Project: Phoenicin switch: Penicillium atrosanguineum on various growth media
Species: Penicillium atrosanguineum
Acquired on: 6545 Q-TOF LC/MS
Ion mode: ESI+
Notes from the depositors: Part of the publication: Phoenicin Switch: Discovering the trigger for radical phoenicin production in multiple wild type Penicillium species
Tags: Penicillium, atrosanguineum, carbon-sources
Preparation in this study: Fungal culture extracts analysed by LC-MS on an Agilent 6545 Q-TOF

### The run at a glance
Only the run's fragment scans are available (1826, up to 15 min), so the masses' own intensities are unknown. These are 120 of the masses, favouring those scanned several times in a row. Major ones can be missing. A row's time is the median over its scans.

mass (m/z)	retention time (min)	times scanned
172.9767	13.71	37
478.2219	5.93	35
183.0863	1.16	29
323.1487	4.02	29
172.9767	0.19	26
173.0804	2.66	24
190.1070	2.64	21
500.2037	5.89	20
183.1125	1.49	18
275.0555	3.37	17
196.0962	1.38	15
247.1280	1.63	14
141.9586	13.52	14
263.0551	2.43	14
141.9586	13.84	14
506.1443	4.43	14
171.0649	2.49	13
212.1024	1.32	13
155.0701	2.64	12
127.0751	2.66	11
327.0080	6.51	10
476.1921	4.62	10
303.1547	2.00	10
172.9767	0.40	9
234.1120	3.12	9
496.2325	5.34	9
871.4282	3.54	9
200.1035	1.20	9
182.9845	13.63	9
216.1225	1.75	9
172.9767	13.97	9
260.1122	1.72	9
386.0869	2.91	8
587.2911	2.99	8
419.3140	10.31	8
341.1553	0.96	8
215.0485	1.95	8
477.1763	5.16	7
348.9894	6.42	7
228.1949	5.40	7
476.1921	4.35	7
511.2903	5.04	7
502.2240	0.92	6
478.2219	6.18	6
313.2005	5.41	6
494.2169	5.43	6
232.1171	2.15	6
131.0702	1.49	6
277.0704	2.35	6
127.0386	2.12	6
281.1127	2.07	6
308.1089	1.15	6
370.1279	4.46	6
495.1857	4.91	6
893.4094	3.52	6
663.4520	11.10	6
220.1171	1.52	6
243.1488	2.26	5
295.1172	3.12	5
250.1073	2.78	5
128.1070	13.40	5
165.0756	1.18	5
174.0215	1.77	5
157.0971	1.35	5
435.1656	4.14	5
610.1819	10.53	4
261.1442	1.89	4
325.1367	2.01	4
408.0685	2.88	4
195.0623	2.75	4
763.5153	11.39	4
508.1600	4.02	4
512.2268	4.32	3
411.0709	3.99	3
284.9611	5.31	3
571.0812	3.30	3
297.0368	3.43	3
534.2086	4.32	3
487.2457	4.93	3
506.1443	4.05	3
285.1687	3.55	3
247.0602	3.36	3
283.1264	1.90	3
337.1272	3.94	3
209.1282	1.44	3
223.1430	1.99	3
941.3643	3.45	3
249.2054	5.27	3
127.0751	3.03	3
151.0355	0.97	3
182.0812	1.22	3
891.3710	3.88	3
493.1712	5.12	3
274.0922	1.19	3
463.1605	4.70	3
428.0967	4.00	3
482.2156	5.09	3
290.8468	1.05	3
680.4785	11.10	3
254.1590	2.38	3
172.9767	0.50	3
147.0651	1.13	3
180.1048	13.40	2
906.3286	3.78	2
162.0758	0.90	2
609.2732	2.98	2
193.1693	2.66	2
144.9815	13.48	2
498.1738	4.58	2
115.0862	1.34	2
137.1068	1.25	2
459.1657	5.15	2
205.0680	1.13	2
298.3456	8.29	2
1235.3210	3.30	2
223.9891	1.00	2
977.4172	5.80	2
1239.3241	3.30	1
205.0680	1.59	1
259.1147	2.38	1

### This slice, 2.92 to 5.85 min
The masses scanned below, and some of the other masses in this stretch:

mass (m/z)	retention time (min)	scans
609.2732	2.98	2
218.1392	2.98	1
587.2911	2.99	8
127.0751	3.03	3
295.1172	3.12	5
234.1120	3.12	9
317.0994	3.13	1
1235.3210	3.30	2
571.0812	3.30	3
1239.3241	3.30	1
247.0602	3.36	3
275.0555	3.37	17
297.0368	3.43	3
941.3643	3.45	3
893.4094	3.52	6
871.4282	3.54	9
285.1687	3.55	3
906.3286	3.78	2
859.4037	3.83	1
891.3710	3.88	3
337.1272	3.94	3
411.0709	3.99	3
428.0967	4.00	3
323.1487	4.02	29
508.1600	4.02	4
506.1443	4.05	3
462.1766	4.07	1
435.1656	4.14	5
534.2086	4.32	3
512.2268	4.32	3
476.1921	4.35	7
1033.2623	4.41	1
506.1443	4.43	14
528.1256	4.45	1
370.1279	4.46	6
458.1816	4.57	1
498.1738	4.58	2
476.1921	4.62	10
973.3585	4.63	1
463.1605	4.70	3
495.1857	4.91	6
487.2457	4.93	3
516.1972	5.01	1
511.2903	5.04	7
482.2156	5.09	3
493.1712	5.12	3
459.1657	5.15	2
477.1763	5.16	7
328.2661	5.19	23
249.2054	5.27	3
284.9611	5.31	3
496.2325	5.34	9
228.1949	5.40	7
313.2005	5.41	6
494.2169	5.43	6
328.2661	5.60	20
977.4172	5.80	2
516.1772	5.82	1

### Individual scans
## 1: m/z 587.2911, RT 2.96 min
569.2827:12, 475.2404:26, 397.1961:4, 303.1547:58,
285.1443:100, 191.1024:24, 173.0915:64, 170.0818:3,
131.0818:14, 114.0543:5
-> Likely formula C26H42N4O11 ([M+H]+, ion C26H43N4O11+).
Ranked candidates for C26H42N4O11 [M+H]+:
- CC(=O)NC(CCCN(O)C(=O)C=C(C)CCOC(=O)C(CCCN(O)C(=O)C=C(C)CCO)NC(C)=O)C(=O)O (in silico): 0.22
- other: 0.78
Assigned peaks:
- 114.0543 C5H8NO2+
- 131.0818 C5H11N2O2+
- 173.0915 C7H13N2O3+
- 191.1024 C7H15N2O4+
- 285.1443 C13H21N2O5+
- 303.1547 C13H23N2O6+
- 397.1961 C19H29N2O7+
- 569.2827 C26H41N4O10+ (loss of H2O)

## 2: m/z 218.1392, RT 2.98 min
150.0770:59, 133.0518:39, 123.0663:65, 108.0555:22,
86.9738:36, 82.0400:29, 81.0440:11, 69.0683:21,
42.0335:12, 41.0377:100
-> Likely formula C11H15N5 ([M+H]+, ion C11H16N5+). Likely class: Imidazopyrimidines.
Assigned peaks:
- 41.0377 C3H5+
- 42.0335 C2H4N+
- 81.0440 C4H5N2+
- 82.0400 C3H4N3+
- 108.0555 C5H6N3+
- 123.0663 C5H7N4+ (loss of C6H9N)
- 150.0770 C6H8N5+ (loss of C5H8)

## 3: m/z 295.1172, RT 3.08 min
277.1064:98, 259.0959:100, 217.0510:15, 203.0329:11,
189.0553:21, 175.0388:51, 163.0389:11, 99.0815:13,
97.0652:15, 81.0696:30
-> Likely formula C15H18O6 ([M+H]+, ion C15H19O6+).
Assigned peaks:
- 81.0696 C6H9+
- 97.0652 C6H9O+
- 163.0389 C9H7O3+
- 175.0388 C10H7O3+
- 189.0553 C11H9O3+
- 259.0959 C15H15O4+ (loss of 2 H2O)
- 277.1064 C15H17O5+ (loss of H2O)

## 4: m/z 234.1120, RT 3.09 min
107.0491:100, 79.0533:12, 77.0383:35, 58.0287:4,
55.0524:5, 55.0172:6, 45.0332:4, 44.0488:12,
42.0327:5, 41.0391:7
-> Likely formula C13H15NO3 ([M+H]+, ion C13H16NO3+).
Assigned peaks:
- 41.0391 C3H5+
- 42.0327 C2H4N+
- 44.0488 C2H6N+
- 45.0332 C2H5O+
- 55.0172 C3H3O+
- 77.0383 C6H5+
- 79.0533 C6H7+
- 107.0491 C7H7O+

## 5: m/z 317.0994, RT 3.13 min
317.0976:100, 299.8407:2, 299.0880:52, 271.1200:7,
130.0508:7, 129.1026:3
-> Comes out with scan 3, and the two masses fit one molecule, C15H18O6, as [M+H]+ there and [M+Na]+ here. The ion is then C15H18NaO6+.
Assigned peaks:
- 299.0880 C15H16NaO5+ (loss of H2O)
- 317.0976 C15H18NaO6+ precursor

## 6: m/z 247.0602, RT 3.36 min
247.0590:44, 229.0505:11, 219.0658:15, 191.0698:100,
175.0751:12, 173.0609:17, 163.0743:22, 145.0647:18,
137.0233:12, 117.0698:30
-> The ion is C13H11O5+.
Assigned peaks:
- 117.0698 C9H9+
- 137.0233 C7H5O3+
- 145.0647 C10H9O+
- 163.0743 C10H11O2+ (loss of C3O3)
- 175.0751 C11H11O2+ (loss of C2O3)
- 191.0698 C11H11O3+ (loss of C2O2)
- 219.0658 C12H11O4+ (loss of CO)
- 229.0505 C13H9O4+ (loss of H2O)
- 247.0590 C13H11O5+ precursor

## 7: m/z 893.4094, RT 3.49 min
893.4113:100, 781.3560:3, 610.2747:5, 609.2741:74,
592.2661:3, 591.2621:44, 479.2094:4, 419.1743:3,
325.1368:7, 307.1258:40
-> Likely formula C39H62N6O16 ([M+Na]+, ion C39H62N6NaO16+).
Ranked candidates for C39H62N6O16 [M+Na]+:
- CC(=O)NC(CCCN(O)C(=O)C=C(C)CCOC(=O)C(CCCN(O)C(=O)C=C(C)CCOC(=O)C(CCCN(O)C(=O)C=C(C)CCO)NC(C)=O)NC(C)=O)C(=O)O (in silico): 0.22
- other: 0.78

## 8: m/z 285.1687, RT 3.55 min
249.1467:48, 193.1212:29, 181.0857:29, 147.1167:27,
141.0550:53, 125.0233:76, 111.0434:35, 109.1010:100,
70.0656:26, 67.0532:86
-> Best formula C15H24O5 as [M+H]+; not identified further.
Assigned peaks:
- 67.0532 C5H7+
- 109.1010 C8H13+
- 111.0434 C6H7O2+
- 125.0233 C6H5O3+
- 141.0550 C7H9O3+
- 147.1167 C11H15+
- 181.0857 C10H13O3+
- 193.1212 C12H17O2+ (loss of C3H8O3)
- 249.1467 C15H21O3+ (loss of 2 H2O)

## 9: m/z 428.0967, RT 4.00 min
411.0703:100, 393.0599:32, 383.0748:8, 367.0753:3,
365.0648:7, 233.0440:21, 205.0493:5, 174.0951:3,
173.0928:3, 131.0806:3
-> The ion is C21H18NO9+.
Assigned peaks:
- 205.0493 C11H9O4+
- 233.0440 C12H9O5+
- 365.0648 C20H13O7+ (loss of CH5NO2)
- 383.0748 C20H15O8+ (loss of CH3NO)
- 393.0599 C21H13O8+ (loss of H2O + NH3)
- 411.0703 C21H15O9+ (loss of NH3)

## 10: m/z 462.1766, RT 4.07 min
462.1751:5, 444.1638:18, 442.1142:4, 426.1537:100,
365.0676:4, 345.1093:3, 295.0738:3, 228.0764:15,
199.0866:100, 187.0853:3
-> Likely formula C24H23N5O5 ([M+H]+, ion C24H24N5O5+). Likely class: Diazanaphthalenes.
Ranked candidates for C24H23N5O5 [M+H]+:
- 3-hydroxyfumiquinazoline a, CC1NC2N(C1=O)c1ccccc1C2(O)CC1C(=O)NC(C)(O)c2nc3ccccc3c(=O)n21: 0.18
- other: 0.82
Assigned peaks:
- 199.0866 C12H11N2O+
- 228.0764 C12H10N3O2+
- 426.1537 C24H20N5O3+ (loss of 2 H2O)
- 444.1638 C24H22N5O4+ (loss of H2O)
- 462.1751 C24H24N5O5+ precursor

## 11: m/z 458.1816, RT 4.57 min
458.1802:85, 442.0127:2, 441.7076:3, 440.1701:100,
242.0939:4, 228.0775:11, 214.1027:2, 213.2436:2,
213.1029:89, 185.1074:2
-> The ion is C25H24N5O4+. Likely class: Diazanaphthalenes.
Assigned peaks:
- 213.1029 C13H13N2O+
- 440.1701 C25H22N5O3+ (loss of H2O)
- 458.1802 C25H24N5O4+ precursor

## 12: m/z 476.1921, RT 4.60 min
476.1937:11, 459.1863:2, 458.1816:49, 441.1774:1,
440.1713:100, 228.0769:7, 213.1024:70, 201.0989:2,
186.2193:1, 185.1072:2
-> Likely formula C25H25N5O5 ([M+H]+, ion C25H26N5O5+).
Ranked candidates for C25H25N5O5 [M+H]+:
- CC1(C)NC2N(C1=O)c1ccccc1C2(O)CC1C(=O)NC(C)(O)c2nc3ccccc3c(=O)n21 (in silico): 0.19
- other: 0.81
Assigned peaks:
- 213.1024 C13H13N2O+
- 228.0769 C12H10N3O2+
- 440.1713 C25H22N5O3+ (loss of 2 H2O)
- 458.1816 C25H24N5O4+ (loss of H2O)
- 476.1937 C25H26N5O5+ precursor

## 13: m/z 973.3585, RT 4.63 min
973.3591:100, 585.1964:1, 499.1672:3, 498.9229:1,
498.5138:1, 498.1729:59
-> Comes out with scan 12, and the two masses fit one molecule, C25H25N5O5, as [M+H]+ there and [2M+Na]+ here. So this ion is probably C50H50N10NaO10+.

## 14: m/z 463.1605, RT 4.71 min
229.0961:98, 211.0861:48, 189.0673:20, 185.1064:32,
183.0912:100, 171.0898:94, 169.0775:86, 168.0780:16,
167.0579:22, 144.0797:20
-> Likely formula C24H22N4O6 ([M+H]+, ion C24H23N4O6+).
Assigned peaks:
- 144.0797 C10H10N+
- 167.0579 C8H9NO3+•
- 168.0780 C9H12O3+•
- 183.0912 C12H11N2+
- 185.1064 C12H13N2+
- 211.0861 C13H11N2O+
- 229.0961 C13H13N2O2+

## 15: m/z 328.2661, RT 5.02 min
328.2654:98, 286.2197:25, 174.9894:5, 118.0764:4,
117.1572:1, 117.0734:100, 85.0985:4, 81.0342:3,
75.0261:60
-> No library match. Ranked ion formulas (unconfirmed): C19H38NOS+ 0.32. Neutral losses: C3H6 to 286.2197.

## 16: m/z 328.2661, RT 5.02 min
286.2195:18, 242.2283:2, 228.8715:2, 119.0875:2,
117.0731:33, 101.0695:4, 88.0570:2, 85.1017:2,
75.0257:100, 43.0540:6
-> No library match. Ranked ion formulas (unconfirmed): C19H38NOS+ 0.36. Neutral losses: C3H6 to 286.2195. Small ions: 43.0540 C3H7+.

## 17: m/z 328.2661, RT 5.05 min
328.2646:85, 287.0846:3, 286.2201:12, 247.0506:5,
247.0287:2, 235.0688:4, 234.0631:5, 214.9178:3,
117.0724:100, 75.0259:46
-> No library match. Ranked ion formulas (unconfirmed): C19H38NOS+ 0.28. Neutral losses: C3H6 to 286.2201.

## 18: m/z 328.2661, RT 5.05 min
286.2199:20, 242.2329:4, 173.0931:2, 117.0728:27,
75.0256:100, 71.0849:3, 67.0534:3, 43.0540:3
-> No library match. Ranked ion formulas (unconfirmed): C19H38NOS+ 0.34. Neutral losses: C3H6 to 286.2199.

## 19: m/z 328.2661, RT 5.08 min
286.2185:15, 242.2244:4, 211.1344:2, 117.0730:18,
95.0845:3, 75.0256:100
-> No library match. Ranked ion formulas (unconfirmed): C19H38NOS+ 0.34. Neutral losses: C3H6 to 286.2185.

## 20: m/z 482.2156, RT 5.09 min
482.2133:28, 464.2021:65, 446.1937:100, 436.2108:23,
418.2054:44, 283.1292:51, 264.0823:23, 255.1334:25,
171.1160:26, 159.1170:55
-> Tentative composition C27H32NO7+. This scan alone may not settle the call.
Assigned peaks:
- 159.1170 C12H15+
- 171.1160 C13H15+
- 436.2108 C26H30NO5+ (loss of CH2O2)
- 446.1937 C27H28NO5+ (loss of 2 H2O)
- 482.2133 C27H32NO7+ precursor

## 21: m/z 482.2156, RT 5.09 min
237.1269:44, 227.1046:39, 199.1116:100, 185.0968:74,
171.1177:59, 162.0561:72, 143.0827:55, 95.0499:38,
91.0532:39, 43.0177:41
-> Likely formula C27H31NO7 ([M+H]+, ion C27H32NO7+). This scan alone may not settle the call.
Assigned peaks:
- 43.0177 C2H3O+
- 91.0532 C7H7+
- 95.0499 C6H7O+
- 171.1177 C13H15+
- 185.0968 C13H13O+
- 199.1116 C14H15O+
- 237.1269 C17H17O+

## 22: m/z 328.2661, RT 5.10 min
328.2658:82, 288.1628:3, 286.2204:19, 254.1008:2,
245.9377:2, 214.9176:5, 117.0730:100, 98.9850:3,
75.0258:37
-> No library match. Ranked ion formulas (unconfirmed): C19H38NOS+ 0.47. Neutral losses: C3H6 to 286.2204.

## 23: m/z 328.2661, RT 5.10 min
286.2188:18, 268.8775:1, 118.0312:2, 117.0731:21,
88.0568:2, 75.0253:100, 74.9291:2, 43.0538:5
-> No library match. Ranked ion formulas (unconfirmed): C19H38NOS+ 0.31. Neutral losses: C3H6 to 286.2188. Small ions: 43.0538 C3H7+.

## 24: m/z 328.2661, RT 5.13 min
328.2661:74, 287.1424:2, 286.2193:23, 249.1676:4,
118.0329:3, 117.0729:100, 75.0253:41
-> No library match. Ranked ion formulas (unconfirmed): C19H38NOS+ 0.34. Neutral losses: C3H6 to 286.2193.

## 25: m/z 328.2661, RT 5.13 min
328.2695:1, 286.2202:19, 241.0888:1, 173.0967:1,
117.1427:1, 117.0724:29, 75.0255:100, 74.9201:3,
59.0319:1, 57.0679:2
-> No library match. Ranked ion formulas (unconfirmed): C19H38NOS+ 0.27. Neutral losses: C3H6 to 286.2202.

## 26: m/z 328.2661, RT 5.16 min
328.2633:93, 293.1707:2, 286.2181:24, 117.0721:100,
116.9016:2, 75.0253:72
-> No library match. Ranked ion formulas (unconfirmed): C19H38NOS+ 0.19. Neutral losses: C3H6 to 286.2181.

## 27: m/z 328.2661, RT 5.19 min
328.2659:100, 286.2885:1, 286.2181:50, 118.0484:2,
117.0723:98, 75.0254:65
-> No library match. Ranked ion formulas (unconfirmed): C19H38NOS+ 0.19. Neutral losses: C3H6 to 286.2181.

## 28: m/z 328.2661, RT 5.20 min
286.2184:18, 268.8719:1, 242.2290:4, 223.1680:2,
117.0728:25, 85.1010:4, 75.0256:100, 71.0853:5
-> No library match. Ranked ion formulas (unconfirmed): C19H38NOS+ 0.30. Neutral losses: C3H6 to 286.2184.

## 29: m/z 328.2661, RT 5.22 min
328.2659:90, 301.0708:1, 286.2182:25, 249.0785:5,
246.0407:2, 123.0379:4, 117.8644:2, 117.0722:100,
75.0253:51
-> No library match. Ranked ion formulas (unconfirmed): C19H38NOS+ 0.16. Neutral losses: C3H6 to 286.2182.

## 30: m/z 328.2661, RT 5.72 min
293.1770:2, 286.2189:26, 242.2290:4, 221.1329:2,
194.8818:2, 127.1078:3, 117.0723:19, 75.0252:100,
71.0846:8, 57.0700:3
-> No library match. Ranked ion formulas (unconfirmed): C19H38NOS+ 0.32. Neutral losses: C3H6 to 286.2189. Small ions: 71.0846 C5H11+.

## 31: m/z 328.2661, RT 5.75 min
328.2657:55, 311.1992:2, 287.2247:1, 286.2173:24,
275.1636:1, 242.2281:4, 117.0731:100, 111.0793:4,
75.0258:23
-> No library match. Ranked ion formulas (unconfirmed): C19H38NOS+ 0.21.

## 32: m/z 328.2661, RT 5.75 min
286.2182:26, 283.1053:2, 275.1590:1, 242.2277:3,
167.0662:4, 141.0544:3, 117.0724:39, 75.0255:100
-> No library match. Ranked ion formulas (unconfirmed): C19H38NOS+ 0.17. Neutral losses: C3H6 to 286.2182.

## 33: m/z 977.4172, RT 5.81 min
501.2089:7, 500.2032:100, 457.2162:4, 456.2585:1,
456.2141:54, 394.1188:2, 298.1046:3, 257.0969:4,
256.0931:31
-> Tentative composition C56H62N2NaO12+.
Assigned peaks:
- 256.0931 C13H15NNaO3+

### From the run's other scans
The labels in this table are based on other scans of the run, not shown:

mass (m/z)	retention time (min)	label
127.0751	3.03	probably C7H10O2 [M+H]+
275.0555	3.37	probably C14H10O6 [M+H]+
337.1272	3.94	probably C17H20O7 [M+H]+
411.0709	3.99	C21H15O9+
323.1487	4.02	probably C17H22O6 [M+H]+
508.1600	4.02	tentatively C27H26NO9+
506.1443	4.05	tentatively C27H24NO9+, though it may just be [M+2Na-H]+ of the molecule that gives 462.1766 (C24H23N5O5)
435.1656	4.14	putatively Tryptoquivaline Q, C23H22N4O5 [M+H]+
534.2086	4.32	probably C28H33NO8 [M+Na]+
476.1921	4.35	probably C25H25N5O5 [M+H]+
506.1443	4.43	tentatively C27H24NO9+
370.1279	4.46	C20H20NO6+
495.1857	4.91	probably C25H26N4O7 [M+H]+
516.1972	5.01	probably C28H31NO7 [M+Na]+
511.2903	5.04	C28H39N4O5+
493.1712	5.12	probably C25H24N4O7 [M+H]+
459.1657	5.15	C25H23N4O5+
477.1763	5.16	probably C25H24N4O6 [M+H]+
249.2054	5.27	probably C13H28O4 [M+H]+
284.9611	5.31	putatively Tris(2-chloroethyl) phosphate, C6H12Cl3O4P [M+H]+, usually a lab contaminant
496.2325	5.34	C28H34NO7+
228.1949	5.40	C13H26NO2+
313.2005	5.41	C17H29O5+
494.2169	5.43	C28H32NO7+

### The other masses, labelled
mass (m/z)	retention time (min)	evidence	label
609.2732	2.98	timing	probably [M+Na]+ of the molecule that gives 587.2911 (C26H42N4O11)
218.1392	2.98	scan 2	probably C11H15N5 [M+H]+
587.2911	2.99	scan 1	probably C26H42N4O11 [M+H]+
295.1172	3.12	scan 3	probably C15H18O6 [M+H]+
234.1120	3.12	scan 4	probably C13H15NO3 [M+H]+
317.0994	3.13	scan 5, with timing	probably [M+Na]+ of the molecule that gives 295.1172 (C15H18O6)
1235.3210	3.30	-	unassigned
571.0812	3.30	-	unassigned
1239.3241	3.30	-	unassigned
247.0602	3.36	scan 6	C13H11O5+
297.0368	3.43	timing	probably [M+Na]+ of the molecule that gives 275.0555 (C14H10O6)
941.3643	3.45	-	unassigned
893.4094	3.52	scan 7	probably C39H62N6O16 [M+Na]+
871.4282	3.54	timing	probably [M+H]+ of the molecule that gives 893.4094 (C39H62N6O16)
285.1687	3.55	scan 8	probably C15H24O5 [M+H]+
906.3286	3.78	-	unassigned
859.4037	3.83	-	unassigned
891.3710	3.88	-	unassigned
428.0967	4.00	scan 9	C21H18NO9+
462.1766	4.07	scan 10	probably C24H23N5O5 [M+H]+
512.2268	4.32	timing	probably [M+H]+ of the molecule that gives 534.2086 (C28H33NO8)
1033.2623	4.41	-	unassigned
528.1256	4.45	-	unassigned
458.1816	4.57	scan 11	C25H24N5O4+
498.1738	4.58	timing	probably [M+Na]+ of the molecule that gives 476.1921 (C25H25N5O5)
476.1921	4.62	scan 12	probably C25H25N5O5 [M+H]+
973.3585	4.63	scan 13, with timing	probably [2M+Na]+ of the molecule that gives 476.1921 (C25H25N5O5)
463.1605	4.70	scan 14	probably C24H22N4O6 [M+H]+
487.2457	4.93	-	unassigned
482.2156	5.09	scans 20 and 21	probably C27H31NO7 [M+H]+
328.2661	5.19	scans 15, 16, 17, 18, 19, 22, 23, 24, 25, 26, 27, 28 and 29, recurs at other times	unassigned (perhaps background, or a peak's tail)
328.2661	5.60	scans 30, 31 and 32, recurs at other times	unassigned (perhaps background, or a peak's tail)
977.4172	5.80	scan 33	tentatively C56H62N2NaO12+
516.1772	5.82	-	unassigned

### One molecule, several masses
- At 2.99 min, 2 masses probably come from one molecule, C26H42N4O11: 587.2911 [M+H]+ and 609.2732 [M+Na]+.
- At 3.12 min, 2 masses probably come from one molecule, C15H18O6: 295.1172 [M+H]+ and 317.0994 [M+Na]+.
- At 3.37 min, 2 masses probably come from one molecule, C14H10O6: 275.0555 [M+H]+ and 297.0368 [M+Na]+.
- At 3.52 min, 2 masses probably come from one molecule, C39H62N6O16: 893.4094 [M+Na]+ and 871.4282 [M+H]+.
- At 4.32 min, 2 masses probably come from one molecule, C28H33NO8: 534.2086 [M+Na]+ and 512.2268 [M+H]+.
- At 4.62 min, 3 masses probably come from one molecule, C25H25N5O5: 476.1921 [M+H]+, 498.1738 [M+Na]+ and 973.3585 [2M+Na]+.